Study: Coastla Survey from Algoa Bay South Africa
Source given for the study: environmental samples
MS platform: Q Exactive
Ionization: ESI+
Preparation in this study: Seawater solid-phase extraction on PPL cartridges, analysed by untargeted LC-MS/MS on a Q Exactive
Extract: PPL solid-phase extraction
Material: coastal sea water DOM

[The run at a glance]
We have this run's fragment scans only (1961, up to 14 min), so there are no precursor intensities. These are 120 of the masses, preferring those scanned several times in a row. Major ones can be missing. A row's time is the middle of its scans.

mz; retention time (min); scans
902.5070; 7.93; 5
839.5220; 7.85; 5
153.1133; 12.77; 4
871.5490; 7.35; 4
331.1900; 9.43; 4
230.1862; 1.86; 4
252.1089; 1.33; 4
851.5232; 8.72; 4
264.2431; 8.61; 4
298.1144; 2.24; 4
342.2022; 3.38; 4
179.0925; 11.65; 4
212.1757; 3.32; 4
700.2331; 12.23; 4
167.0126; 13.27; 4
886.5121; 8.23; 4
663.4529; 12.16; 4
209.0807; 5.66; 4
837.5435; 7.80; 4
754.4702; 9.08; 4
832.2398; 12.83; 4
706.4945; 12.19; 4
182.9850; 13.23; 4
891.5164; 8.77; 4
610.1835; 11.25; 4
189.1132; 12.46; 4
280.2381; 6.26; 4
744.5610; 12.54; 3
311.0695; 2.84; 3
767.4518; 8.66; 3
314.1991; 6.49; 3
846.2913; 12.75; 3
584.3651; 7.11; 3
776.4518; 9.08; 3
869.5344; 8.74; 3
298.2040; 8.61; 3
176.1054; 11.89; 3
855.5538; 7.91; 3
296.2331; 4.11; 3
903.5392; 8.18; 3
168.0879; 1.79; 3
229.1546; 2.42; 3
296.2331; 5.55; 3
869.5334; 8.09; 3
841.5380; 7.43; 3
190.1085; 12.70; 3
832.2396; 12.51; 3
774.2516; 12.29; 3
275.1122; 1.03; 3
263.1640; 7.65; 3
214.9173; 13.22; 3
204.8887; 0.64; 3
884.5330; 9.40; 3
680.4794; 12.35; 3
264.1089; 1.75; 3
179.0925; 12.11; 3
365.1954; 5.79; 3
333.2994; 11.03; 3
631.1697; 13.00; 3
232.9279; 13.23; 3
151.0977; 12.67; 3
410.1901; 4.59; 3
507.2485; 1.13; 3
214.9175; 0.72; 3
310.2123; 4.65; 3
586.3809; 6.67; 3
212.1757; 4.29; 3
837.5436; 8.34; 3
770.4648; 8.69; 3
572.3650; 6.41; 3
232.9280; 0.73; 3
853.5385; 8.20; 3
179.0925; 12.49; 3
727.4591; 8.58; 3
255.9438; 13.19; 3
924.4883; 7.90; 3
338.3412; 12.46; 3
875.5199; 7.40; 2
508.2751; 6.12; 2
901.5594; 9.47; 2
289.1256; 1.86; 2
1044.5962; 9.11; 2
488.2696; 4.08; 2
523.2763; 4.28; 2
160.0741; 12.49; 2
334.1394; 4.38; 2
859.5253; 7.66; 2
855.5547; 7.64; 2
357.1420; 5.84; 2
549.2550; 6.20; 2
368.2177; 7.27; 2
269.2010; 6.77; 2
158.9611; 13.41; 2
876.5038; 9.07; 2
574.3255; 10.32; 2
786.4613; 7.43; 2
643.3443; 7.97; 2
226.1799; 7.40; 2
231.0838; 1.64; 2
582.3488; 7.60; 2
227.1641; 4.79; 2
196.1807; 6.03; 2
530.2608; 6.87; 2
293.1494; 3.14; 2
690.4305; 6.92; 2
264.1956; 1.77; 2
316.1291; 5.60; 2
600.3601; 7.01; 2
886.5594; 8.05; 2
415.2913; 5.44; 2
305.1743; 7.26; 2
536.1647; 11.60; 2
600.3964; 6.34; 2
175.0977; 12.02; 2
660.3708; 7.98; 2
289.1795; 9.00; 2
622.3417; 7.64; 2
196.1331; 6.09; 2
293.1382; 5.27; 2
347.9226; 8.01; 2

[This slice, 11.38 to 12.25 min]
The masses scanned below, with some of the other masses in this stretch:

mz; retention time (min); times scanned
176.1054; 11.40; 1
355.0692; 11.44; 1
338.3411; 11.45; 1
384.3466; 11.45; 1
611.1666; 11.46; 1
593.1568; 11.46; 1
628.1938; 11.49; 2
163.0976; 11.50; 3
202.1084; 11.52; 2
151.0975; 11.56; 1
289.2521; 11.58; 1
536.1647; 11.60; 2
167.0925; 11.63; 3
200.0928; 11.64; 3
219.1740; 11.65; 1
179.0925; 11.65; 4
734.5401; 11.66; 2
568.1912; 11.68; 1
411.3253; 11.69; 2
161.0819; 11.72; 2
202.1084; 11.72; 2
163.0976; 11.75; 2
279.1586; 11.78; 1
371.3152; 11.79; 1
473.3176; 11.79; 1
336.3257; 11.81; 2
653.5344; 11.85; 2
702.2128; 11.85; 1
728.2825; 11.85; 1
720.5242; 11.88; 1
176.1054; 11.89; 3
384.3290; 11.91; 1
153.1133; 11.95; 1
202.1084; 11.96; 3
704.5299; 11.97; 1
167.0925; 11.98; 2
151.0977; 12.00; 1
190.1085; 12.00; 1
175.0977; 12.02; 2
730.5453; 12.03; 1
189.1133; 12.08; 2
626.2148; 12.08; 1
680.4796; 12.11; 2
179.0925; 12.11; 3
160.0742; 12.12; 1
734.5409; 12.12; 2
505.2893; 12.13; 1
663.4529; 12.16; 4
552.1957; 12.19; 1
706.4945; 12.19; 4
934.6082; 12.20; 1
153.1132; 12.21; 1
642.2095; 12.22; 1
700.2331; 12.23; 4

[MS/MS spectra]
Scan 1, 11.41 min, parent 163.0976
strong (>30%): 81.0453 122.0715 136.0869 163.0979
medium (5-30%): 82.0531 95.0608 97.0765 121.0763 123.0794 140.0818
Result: Composition C8H11N4+; not identified further.
Peaks:
81.0453 C4H5N2+ (loss of C4H6N2)
95.0608 C5H7N2+ (loss of C3H4N2)
97.0765 C5H9N2+ (loss of C3H2N2)
121.0763 C7H9N2+ (loss of CH2N2)
122.0715 C6H8N3+ (loss of C2H3N)
123.0794 C6H9N3+•
136.0869 C7H10N3+ (loss of HCN)
163.0979 precursor

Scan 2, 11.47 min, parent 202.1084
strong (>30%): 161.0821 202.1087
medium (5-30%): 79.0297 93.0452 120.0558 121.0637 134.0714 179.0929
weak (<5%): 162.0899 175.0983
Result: Composition C10H12N5+; not identified further.
Peaks:
79.0297 C4H3N2+ (loss of C6H9N3)
93.0452 C5H5N2+ (loss of C5H7N3)
120.0558 C6H6N3+ (loss of C4H6N2)
134.0714 C7H8N3+ (loss of C3H4N2)
161.0821 C8H9N4+ (loss of C2H3N)
175.0983 C9H11N4+ (loss of HCN)
202.1087 precursor

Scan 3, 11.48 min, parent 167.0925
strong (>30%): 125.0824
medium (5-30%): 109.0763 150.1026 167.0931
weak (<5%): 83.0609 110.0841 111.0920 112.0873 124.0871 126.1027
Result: Likely formula C7H10N4O ([M+H]+, ion C7H11N4O+). Likely class: Organonitrogen compounds.
Structure candidates for C7H10N4O [M+H]+, most likely first:
9% CC(=O)Nc1nc(C)nc(C)n1 (in silico)
5% CC(=O)Nc1nnc(C)c(C)n1 (in silico)
4% N-(4-amino-2-methylpyrimidin-5-yl)acetamide, CC(=O)Nc1cnc(C)nc1N
82% something else
Peaks:
109.0763 C6H9N2+ (loss of CH2N2O)
124.0871 C6H10N3+ (loss of HNCO)
125.0824 C5H9N4+ (loss of C2H2O)
167.0931 precursor

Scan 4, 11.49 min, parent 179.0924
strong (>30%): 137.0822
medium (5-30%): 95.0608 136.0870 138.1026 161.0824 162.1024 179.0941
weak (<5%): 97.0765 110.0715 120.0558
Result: Composition C8H11N4O+; not identified further.
Peaks:
95.0608 C5H7N2+ (loss of C3H4N2O)
97.0765 C5H9N2+ (loss of C3H2N2O)
110.0715 C5H8N3+ (loss of C3H3NO)
120.0558 C6H6N3+ (loss of C2H5NO)
136.0870 C7H10N3+ (loss of HNCO)
137.0822 C6H9N4+ (loss of C2H2O)
161.0824 C8H9N4+ (loss of H2O)
179.0941 precursor

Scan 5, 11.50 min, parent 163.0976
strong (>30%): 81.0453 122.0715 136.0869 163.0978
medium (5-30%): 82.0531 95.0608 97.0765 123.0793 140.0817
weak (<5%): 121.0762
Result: Composition C8H11N4+; not identified further.
Peaks:
81.0453 C4H5N2+ (loss of C4H6N2)
95.0608 C5H7N2+ (loss of C3H4N2)
97.0765 C5H9N2+ (loss of C3H2N2)
121.0762 C7H9N2+ (loss of CH2N2)
122.0715 C6H8N3+ (loss of C2H3N)
123.0793 C6H9N3+•
136.0869 C7H10N3+ (loss of HCN)
163.0978 precursor

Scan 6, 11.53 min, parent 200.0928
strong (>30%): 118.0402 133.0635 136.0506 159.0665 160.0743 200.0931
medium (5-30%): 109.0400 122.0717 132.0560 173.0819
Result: Composition C10H10N5+; not identified further.
Peaks:
118.0402 C6H4N3+ (loss of C4H6N2)
122.0717 C6H8N3+ (loss of C4H2N2)
132.0560 C7H6N3+ (loss of C3H4N2)
133.0635 C7H7N3+•
159.0665 C8H7N4+ (loss of C2H3N)
160.0743 C8H8N4+•
173.0819 C9H9N4+ (loss of HCN)
200.0931 precursor

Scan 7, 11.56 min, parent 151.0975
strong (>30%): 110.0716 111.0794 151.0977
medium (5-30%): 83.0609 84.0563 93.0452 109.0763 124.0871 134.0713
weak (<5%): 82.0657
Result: Composition C7H11N4+; not identified further.
Peaks:
82.0657 C5H8N+ (loss of C2H3N3)
83.0609 C4H7N2+ (loss of C3H4N2)
84.0563 C3H6N3+ (loss of C4H5N)
93.0452 C5H5N2+ (loss of C2H6N2)
109.0763 C6H9N2+ (loss of CH2N2)
110.0716 C5H8N3+ (loss of C2H3N)
124.0871 C6H10N3+ (loss of HCN)
134.0713 C7H8N3+ (loss of NH3)
151.0977 precursor

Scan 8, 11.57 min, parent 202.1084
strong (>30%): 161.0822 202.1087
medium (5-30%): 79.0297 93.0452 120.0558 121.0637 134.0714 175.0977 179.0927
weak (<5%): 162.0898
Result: Composition C10H12N5+; not identified further.
Peaks:
79.0297 C4H3N2+ (loss of C6H9N3)
93.0452 C5H5N2+ (loss of C5H7N3)
120.0558 C6H6N3+ (loss of C4H6N2)
134.0714 C7H8N3+ (loss of C3H4N2)
161.0822 C8H9N4+ (loss of C2H3N)
175.0977 C9H11N4+ (loss of HCN)
202.1087 precursor

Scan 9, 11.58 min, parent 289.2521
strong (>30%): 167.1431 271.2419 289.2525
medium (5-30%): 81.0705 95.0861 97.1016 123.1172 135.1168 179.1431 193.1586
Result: Composition C20H33O+; not identified further.
Peaks:
81.0705 C6H9+
95.0861 C7H11+ (loss of C13H22O)
97.1016 C7H13+ (loss of C13H20O)
123.1172 C9H15+ (loss of C11H18O)
135.1168 C10H15+ (loss of C10H18O)
167.1431 C11H19O+ (loss of C9H14)
179.1431 C12H19O+ (loss of C8H14)
193.1586 C13H21O+ (loss of C7H12)
271.2419 C20H31+ (loss of H2O)
289.2525 precursor

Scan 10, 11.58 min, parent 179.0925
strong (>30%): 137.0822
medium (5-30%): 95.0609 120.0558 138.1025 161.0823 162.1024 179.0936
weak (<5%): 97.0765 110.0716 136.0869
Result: Composition C8H11N4O+; not identified further.
Peaks:
95.0609 C5H7N2+ (loss of C3H4N2O)
97.0765 C5H9N2+ (loss of C3H2N2O)
110.0716 C5H8N3+ (loss of C3H3NO)
120.0558 C6H6N3+ (loss of C2H5NO)
136.0869 C7H10N3+ (loss of HNCO)
137.0822 C6H9N4+ (loss of C2H2O)
161.0823 C8H9N4+ (loss of H2O)
179.0936 precursor

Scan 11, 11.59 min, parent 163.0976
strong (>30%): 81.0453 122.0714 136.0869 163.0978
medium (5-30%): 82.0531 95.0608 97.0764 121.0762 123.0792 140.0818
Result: Composition C8H11N4+; not identified further.
Peaks:
81.0453 C4H5N2+ (loss of C4H6N2)
95.0608 C5H7N2+ (loss of C3H4N2)
97.0764 C5H9N2+ (loss of C3H2N2)
121.0762 C7H9N2+ (loss of CH2N2)
122.0714 C6H8N3+ (loss of C2H3N)
123.0792 C6H9N3+•
136.0869 C7H10N3+ (loss of HCN)
163.0978 precursor

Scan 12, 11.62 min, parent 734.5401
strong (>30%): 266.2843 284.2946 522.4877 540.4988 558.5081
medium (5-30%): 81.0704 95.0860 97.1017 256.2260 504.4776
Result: Likely formula C39H75NO11 ([M+H]+, ion C39H76NO11+).
Peaks:
81.0704 C6H9+
95.0860 C7H11+
97.1017 C7H13+
266.2843 C18H36N+
284.2946 C18H38NO+
504.4776 C33H62NO2+
522.4877 C33H64NO3+
540.4988 C33H66NO4+ (loss of C6H10O7)

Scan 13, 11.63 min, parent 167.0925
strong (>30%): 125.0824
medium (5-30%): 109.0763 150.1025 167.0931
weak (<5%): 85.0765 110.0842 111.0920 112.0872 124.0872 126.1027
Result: Likely formula C7H10N4O ([M+H]+, ion C7H11N4O+).
Structure candidates for C7H10N4O [M+H]+, most likely first:
9% CC(=O)Nc1nc(C)nc(C)n1 (in silico)
5% CC(=O)Nc1nnc(C)c(C)n1 (in silico)
4% N-(4-amino-2-methylpyrimidin-5-yl)acetamide, CC(=O)Nc1cnc(C)nc1N
82% something else
Peaks:
109.0763 C6H9N2+ (loss of CH2N2O)
125.0824 C5H9N4+ (loss of C2H2O)
167.0931 precursor

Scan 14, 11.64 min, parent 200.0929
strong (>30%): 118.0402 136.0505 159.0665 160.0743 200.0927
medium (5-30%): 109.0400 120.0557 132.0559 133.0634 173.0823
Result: Composition C10H10N5+; not identified further.
Peaks:
118.0402 C6H4N3+ (loss of C4H6N2)
120.0557 C6H6N3+ (loss of C4H4N2)
132.0559 C7H6N3+ (loss of C3H4N2)
133.0634 C7H7N3+•
159.0665 C8H7N4+ (loss of C2H3N)
160.0743 C8H8N4+•
173.0823 C9H9N4+ (loss of HCN)
200.0927 precursor

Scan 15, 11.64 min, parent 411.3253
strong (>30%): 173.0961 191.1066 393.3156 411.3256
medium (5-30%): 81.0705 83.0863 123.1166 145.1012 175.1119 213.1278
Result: Composition C28H43O2+; not identified further. Likely class: Steroids and steroid derivatives.
Peaks:
81.0705 C6H9+
83.0863 C6H11+
123.1166 C9H15+
145.1012 C11H13+
173.0961 C12H13O+
175.1119 C12H15O+
191.1066 C12H15O2+
213.1278 C15H17O+ (loss of C13H26O)
393.3156 C28H41O+ (loss of H2O)
411.3256 precursor

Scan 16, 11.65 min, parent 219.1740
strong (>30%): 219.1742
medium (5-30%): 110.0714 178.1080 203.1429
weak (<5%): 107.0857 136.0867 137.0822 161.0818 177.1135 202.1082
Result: Composition C15H23O+; not identified further.
Peaks:
107.0857 C8H11+ (loss of C7H12O)
203.1429 C14H19O+ (loss of CH4)
219.1742 precursor

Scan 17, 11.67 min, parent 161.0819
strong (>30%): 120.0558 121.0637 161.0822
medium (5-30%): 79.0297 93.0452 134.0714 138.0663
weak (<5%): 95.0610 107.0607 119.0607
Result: Composition C8H9N4+; not identified further.
Peaks:
79.0297 C4H3N2+ (loss of C4H6N2)
93.0452 C5H5N2+ (loss of C3H4N2)
95.0610 C5H7N2+ (loss of C3H2N2)
107.0607 C6H7N2+ (loss of C2H2N2)
119.0607 C7H7N2+ (loss of CH2N2)
120.0558 C6H6N3+ (loss of C2H3N)
121.0637 C6H7N3+•
134.0714 C7H8N3+ (loss of HCN)
161.0822 precursor

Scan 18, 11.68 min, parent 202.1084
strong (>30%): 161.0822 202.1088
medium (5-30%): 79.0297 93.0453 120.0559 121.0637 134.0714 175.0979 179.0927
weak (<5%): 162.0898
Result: Composition C10H12N5+; not identified further.
Peaks:
79.0297 C4H3N2+ (loss of C6H9N3)
93.0453 C5H5N2+ (loss of C5H7N3)
120.0559 C6H6N3+ (loss of C4H6N2)
134.0714 C7H8N3+ (loss of C3H4N2)
161.0822 C8H9N4+ (loss of C2H3N)
175.0979 C9H11N4+ (loss of HCN)
202.1088 precursor

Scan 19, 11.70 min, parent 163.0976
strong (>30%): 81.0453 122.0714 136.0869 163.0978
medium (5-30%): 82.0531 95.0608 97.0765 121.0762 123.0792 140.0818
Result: Composition C8H11N4+; not identified further.
Peaks:
81.0453 C4H5N2+ (loss of C4H6N2)
95.0608 C5H7N2+ (loss of C3H4N2)
97.0765 C5H9N2+ (loss of C3H2N2)
121.0762 C7H9N2+ (loss of CH2N2)
122.0714 C6H8N3+ (loss of C2H3N)
123.0792 C6H9N3+•
136.0869 C7H10N3+ (loss of HCN)
163.0978 precursor

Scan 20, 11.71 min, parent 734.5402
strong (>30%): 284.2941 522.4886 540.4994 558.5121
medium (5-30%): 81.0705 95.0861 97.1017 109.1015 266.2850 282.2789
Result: Likely formula C39H75NO11 ([M+H]+, ion C39H76NO11+).
Peaks:
81.0705 C6H9+
95.0861 C7H11+
97.1017 C7H13+
109.1015 C8H13+
266.2850 C18H36N+
282.2789 C18H36NO+
522.4886 C33H64NO3+
540.4994 C33H66NO4+ (loss of C6H10O7)
558.5121 C33H68NO5+ (loss of C6H8O6)

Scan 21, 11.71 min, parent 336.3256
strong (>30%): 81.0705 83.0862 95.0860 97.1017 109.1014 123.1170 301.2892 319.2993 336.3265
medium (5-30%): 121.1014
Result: Likely formula C22H41NO ([M+H]+, ion C22H42NO+).
Peaks:
81.0705 C6H9+
83.0862 C6H11+
95.0860 C7H11+
97.1017 C7H13+
109.1014 C8H13+
121.1014 C9H13+
123.1170 C9H15+
301.2892 C22H37+ (loss of H2O + NH3)
319.2993 C22H39O+ (loss of NH3)
336.3265 precursor

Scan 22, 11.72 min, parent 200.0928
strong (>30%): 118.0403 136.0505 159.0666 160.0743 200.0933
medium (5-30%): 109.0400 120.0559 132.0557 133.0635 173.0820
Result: Composition C10H10N5+; not identified further.
Peaks:
118.0403 C6H4N3+ (loss of C4H6N2)
120.0559 C6H6N3+ (loss of C4H4N2)
132.0557 C7H6N3+ (loss of C3H4N2)
133.0635 C7H7N3+•
159.0666 C8H7N4+ (loss of C2H3N)
160.0743 C8H8N4+•
173.0820 C9H9N4+ (loss of HCN)
200.0933 precursor

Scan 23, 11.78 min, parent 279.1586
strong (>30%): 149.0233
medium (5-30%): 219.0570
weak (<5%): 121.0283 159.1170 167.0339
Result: Likely formula C16H22O4 ([M+H]+, ion C16H23O4+). Likely class: Benzene and substituted derivatives.
Structure candidates for C16H22O4 [M+H]+, most likely first:
37% Dibutyl phthalate, CCCCOC(=O)c1ccccc1C(=O)OCCCC
9% Diisobutyl phthalate, CC(C)COC(=O)c1ccccc1C(=O)OCC(C)C
3% Octyl hydrogen phthalate, CCCCCCCCOC(=O)c1ccccc1C(=O)O
51% something else
Peaks:
149.0233 C8H5O3+ (loss of C8H18O)

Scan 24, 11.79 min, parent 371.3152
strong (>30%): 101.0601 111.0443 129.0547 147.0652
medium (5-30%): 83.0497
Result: Di(2-ethylhexyl) adipate, C22H42O4, [M+H]+, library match (level 2). SMILES CCC(CCCC)COC(=O)CCCCC(=O)OCC(CC)CCCC Regioisomers cannot be ruled out by MS2. Compound class: Lipids and lipid-like molecules > Fatty Acyls.
Peaks:
83.0497 C5H7O+
101.0601 C5H9O2+
111.0443 C6H7O2+
129.0547 C6H9O3+
147.0652 C6H11O4+

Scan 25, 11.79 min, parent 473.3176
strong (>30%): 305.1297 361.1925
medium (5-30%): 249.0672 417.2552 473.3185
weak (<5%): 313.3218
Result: Likely formula C29H45O3P ([M+H]+, ion C29H46O3P+).
Structure candidates for C29H45O3P [M+H]+, most likely first:
25% CC(C)(C)c1ccc(OP(C)(=O)Oc2ccc(C(C)(C)C)cc2C(C)(C)C)c(C(C)(C)C)c1
14% bis(2,4-ditert-butylphenyl) methyl phosphite, COP(Oc1ccc(C(C)(C)C)cc1C(C)(C)C)Oc1ccc(C(C)(C)C)cc1C(C)(C)C
11% Cc1cc(C(C)(C)C)c(OP(O)Oc2ccc(C(C)(C)C)cc2C(C)(C)C)c(C(C)(C)C)c1
50% something else
Peaks:
249.0672 C13H14O3P+
361.1925 C21H30O3P+ (loss of C8H16)
417.2552 C25H38O3P+ (loss of C4H8)
473.3185 precursor

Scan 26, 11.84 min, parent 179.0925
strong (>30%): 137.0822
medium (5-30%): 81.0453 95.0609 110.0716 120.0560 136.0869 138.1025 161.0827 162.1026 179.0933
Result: Composition C8H11N4O+; not identified further.
Peaks:
81.0453 C4H5N2+ (loss of C4H6N2O)
95.0609 C5H7N2+ (loss of C3H4N2O)
110.0716 C5H8N3+ (loss of C3H3NO)
120.0560 C6H6N3+ (loss of C2H5NO)
136.0869 C7H10N3+ (loss of HNCO)
137.0822 C6H9N4+ (loss of C2H2O)
161.0827 C8H9N4+ (loss of H2O)
179.0933 precursor

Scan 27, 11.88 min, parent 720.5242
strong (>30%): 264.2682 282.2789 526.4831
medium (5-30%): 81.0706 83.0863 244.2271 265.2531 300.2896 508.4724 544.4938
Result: Neutral losses: C6H8O6 to 544.4938. Fragments with one fitting formula: 83.0863 C6H11+, 81.0706 C6H9+. Tentative formulas, best first: C38H74NO11+ 0.46.

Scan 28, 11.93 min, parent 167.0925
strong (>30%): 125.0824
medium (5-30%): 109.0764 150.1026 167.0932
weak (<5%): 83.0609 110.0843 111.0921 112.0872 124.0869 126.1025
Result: Likely formula C7H10N4O ([M+H]+, ion C7H11N4O+). Likely class: Organonitrogen compounds.
Structure candidates for C7H10N4O [M+H]+, most likely first:
9% CC(=O)Nc1nc(C)nc(C)n1 (in silico)
5% CC(=O)Nc1nnc(C)c(C)n1 (in silico)
4% N-(4-amino-2-methylpyrimidin-5-yl)acetamide, CC(=O)Nc1cnc(C)nc1N
82% something else
Peaks:
109.0764 C6H9N2+ (loss of CH2N2O)
125.0824 C5H9N4+ (loss of C2H2O)
167.0932 precursor

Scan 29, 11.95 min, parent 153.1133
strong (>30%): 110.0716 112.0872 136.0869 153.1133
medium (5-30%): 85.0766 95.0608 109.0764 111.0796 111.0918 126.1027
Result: Composition C7H13N4+; not identified further.
Peaks:
85.0766 C4H9N2+ (loss of C3H4N2)
95.0608 C5H7N2+ (loss of C2H6N2)
109.0764 C6H9N2+ (loss of CH4N2)
110.0716 C5H8N3+ (loss of C2H5N)
111.0918 C6H11N2+ (loss of CH2N2)
112.0872 C5H10N3+ (loss of C2H3N)
126.1027 C6H12N3+ (loss of HCN)
136.0869 C7H10N3+ (loss of NH3)
153.1133 precursor

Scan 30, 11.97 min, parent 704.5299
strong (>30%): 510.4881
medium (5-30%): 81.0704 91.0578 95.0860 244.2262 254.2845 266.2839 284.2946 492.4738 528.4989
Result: Tentatively Alpha-Galactouronosylceramide II, CCCCCCCCCCCCCCCC(O)C(COC1OC(C(=O)O)C(O)C(O)C1O)NC(=O)C(O)CCCCCCCCCCCC or a related isomer (C38H73NO10, [M+H]+). Likely class: Sphingolipids.
Peaks:
81.0704 C6H9+
95.0860 C7H11+
254.2845 C17H36N+
266.2839 C18H36N+
284.2946 C18H38NO+
510.4881 C32H64NO3+ (loss of C6H10O7)
528.4989 C32H66NO4+ (loss of C6H8O6)

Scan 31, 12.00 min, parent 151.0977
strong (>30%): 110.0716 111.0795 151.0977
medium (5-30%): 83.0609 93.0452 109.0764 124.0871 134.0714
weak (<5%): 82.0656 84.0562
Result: Composition C7H11N4+; not identified further.
Peaks:
83.0609 C4H7N2+ (loss of C3H4N2)
84.0562 C3H6N3+ (loss of C4H5N)
93.0452 C5H5N2+ (loss of C2H6N2)
109.0764 C6H9N2+ (loss of CH2N2)
110.0716 C5H8N3+ (loss of C2H3N)
124.0871 C6H10N3+ (loss of HCN)
134.0714 C7H8N3+ (loss of NH3)
151.0977 precursor

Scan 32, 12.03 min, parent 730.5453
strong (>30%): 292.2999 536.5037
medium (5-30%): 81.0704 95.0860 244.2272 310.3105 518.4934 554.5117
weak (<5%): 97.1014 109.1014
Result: Likely formula C40H75NO10 ([M+H]+, ion C40H76NO10+). Likely class: Sphingolipids.
Structure candidates for C40H75NO10 [M+H]+, most likely first:
45% CCCCCCC=CCCCCCCCCCC(O)C(COC1OC(C(=O)O)C(O)C(O)C1O)NC(=O)C(O)CCCCCCCCCCCC
55% something else
Peaks:
81.0704 C6H9+
95.0860 C7H11+
97.1014 C7H13+
109.1014 C8H13+
244.2272 C14H30NO2+
292.2999 C20H38N+
310.3105 C20H40NO+
518.4934 C34H64NO2+
536.5037 C34H66NO3+ (loss of C6H10O7)

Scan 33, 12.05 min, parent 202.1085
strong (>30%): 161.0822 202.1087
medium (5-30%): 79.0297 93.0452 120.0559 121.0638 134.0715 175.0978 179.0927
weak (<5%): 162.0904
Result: Composition C10H12N5+; not identified further.
Peaks:
79.0297 C4H3N2+ (loss of C6H9N3)
93.0452 C5H5N2+ (loss of C5H7N3)
120.0559 C6H6N3+ (loss of C4H6N2)
134.0715 C7H8N3+ (loss of C3H4N2)
161.0822 C8H9N4+ (loss of C2H3N)
175.0978 C9H11N4+ (loss of HCN)
202.1087 precursor

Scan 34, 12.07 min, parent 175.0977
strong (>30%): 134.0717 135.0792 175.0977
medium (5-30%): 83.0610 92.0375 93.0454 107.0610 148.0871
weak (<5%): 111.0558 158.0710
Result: Composition C9H11N4+; not identified further.
Peaks:
83.0610 C4H7N2+ (loss of C5H4N2)
92.0375 C5H4N2+•
93.0454 C5H5N2+ (loss of C4H6N2)
107.0610 C6H7N2+ (loss of C3H4N2)
134.0717 C7H8N3+ (loss of C2H3N)
135.0792 C7H9N3+•
148.0871 C8H10N3+ (loss of HCN)
158.0710 C9H8N3+ (loss of NH3)
175.0977 precursor

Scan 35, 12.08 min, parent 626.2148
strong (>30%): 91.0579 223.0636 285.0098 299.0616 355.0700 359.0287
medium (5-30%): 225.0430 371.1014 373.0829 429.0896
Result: Likely siloxane background ion.

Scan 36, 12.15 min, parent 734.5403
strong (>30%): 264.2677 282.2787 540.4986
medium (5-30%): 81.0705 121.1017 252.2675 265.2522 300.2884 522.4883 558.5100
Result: Likely formula C39H75NO11 ([M+H]+, ion C39H76NO11+).
Structure candidates for C39H75NO11 [M+H]+, most likely first:
19% CCCCCCCCCCCCCCC(O)C(O)C(COC1OC(C(=O)O)C(O)C(O)C1O)NC(=O)C(O)CCCCCCCCCCCCC (in silico)
81% something else
Peaks:
81.0705 C6H9+
121.1017 C9H13+
522.4883 C33H64NO3+
540.4986 C33H66NO4+ (loss of C6H10O7)
558.5100 C33H68NO5+ (loss of C6H8O6)

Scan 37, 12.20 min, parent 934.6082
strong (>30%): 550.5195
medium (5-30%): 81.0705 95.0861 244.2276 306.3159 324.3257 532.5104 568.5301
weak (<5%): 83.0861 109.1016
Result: Fragments with one fitting formula: 95.0861 C7H11+, 81.0705 C6H9+.

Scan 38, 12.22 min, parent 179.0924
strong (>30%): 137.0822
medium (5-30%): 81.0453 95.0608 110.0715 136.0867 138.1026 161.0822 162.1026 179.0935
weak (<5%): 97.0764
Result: Likely formula C8H10N4O ([M+H]+, ion C8H11N4O+).
Peaks:
81.0453 C4H5N2+ (loss of C4H6N2O)
95.0608 C5H7N2+ (loss of C3H4N2O)
97.0764 C5H9N2+ (loss of C3H2N2O)
110.0715 C5H8N3+ (loss of C3H3NO)
136.0867 C7H10N3+ (loss of HNCO)
137.0822 C6H9N4+ (loss of C2H2O)
161.0822 C8H9N4+ (loss of H2O)
179.0935 precursor

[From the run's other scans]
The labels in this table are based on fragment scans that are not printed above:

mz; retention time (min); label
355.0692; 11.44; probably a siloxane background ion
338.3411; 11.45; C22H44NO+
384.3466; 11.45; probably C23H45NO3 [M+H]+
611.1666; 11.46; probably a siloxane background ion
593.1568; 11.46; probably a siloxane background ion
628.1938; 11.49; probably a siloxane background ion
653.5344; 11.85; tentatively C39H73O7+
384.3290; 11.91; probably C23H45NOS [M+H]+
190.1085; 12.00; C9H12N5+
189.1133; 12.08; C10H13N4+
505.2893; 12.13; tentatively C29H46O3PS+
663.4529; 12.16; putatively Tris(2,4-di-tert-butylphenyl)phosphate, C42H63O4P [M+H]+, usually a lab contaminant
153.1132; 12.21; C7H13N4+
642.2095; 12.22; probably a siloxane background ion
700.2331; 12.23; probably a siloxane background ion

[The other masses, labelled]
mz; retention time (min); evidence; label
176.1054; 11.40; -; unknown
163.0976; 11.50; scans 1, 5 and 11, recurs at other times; C8H11N4+ (perhaps background, or a peak's tail)
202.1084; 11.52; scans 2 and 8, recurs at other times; C10H12N5+ (perhaps background, or a peak's tail)
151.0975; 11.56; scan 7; C7H11N4+
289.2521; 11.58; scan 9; C20H33O+
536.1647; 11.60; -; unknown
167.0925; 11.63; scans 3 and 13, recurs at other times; probably C7H10N4O [M+H]+ (perhaps background, or a peak's tail)
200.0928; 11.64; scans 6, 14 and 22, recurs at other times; C10H10N5+ (perhaps background, or a peak's tail)
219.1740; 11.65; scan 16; C15H23O+
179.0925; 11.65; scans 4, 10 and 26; C8H11N4O+
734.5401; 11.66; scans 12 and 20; probably C39H75NO11 [M+H]+
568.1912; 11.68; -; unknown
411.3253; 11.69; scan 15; C28H43O2+
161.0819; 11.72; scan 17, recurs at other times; C8H9N4+ (perhaps background, or a peak's tail)
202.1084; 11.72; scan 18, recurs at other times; C10H12N5+ (perhaps background, or a peak's tail)
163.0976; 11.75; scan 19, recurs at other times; C8H11N4+ (perhaps background, or a peak's tail)
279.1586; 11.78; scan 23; probably C16H22O4 [M+H]+
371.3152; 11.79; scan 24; putatively Di(2-ethylhexyl) adipate, C22H42O4 [M+H]+, usually a lab contaminant
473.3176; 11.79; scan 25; probably C29H45O3P [M+H]+
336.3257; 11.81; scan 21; probably C22H41NO [M+H]+
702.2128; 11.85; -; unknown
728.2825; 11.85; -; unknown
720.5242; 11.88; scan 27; unknown
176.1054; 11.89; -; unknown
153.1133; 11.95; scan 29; C7H13N4+
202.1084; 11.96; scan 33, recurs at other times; C10H12N5+ (perhaps background, or a peak's tail)
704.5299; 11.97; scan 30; tentatively Alpha-Galactouronosylceramide II or an isomer, C38H73NO10 [M+H]+
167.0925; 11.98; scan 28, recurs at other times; probably C7H10N4O [M+H]+ (perhaps background, or a peak's tail)
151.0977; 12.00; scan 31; C7H11N4+
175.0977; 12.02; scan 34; C9H11N4+
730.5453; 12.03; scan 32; probably C40H75NO10 [M+H]+
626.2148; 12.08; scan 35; probably a siloxane background ion
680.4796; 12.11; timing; probably [M+NH4]+ of the molecule that gives 663.4529 (putatively Tris(2,4-di-tert-butylphenyl)phosphate), usually a lab contaminant
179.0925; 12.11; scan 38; probably C8H10N4O [M+H]+
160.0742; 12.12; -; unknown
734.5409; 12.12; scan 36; probably C39H75NO11 [M+H]+
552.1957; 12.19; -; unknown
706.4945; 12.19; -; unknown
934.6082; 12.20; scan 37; unknown

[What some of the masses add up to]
- At 12.16 min, 2 masses probably come from one molecule, putatively Tris(2,4-di-tert-butylphenyl)phosphate (C42H63O4P), usually a lab contaminant: 663.4529 [M+H]+ and 680.4796 [M+NH4]+.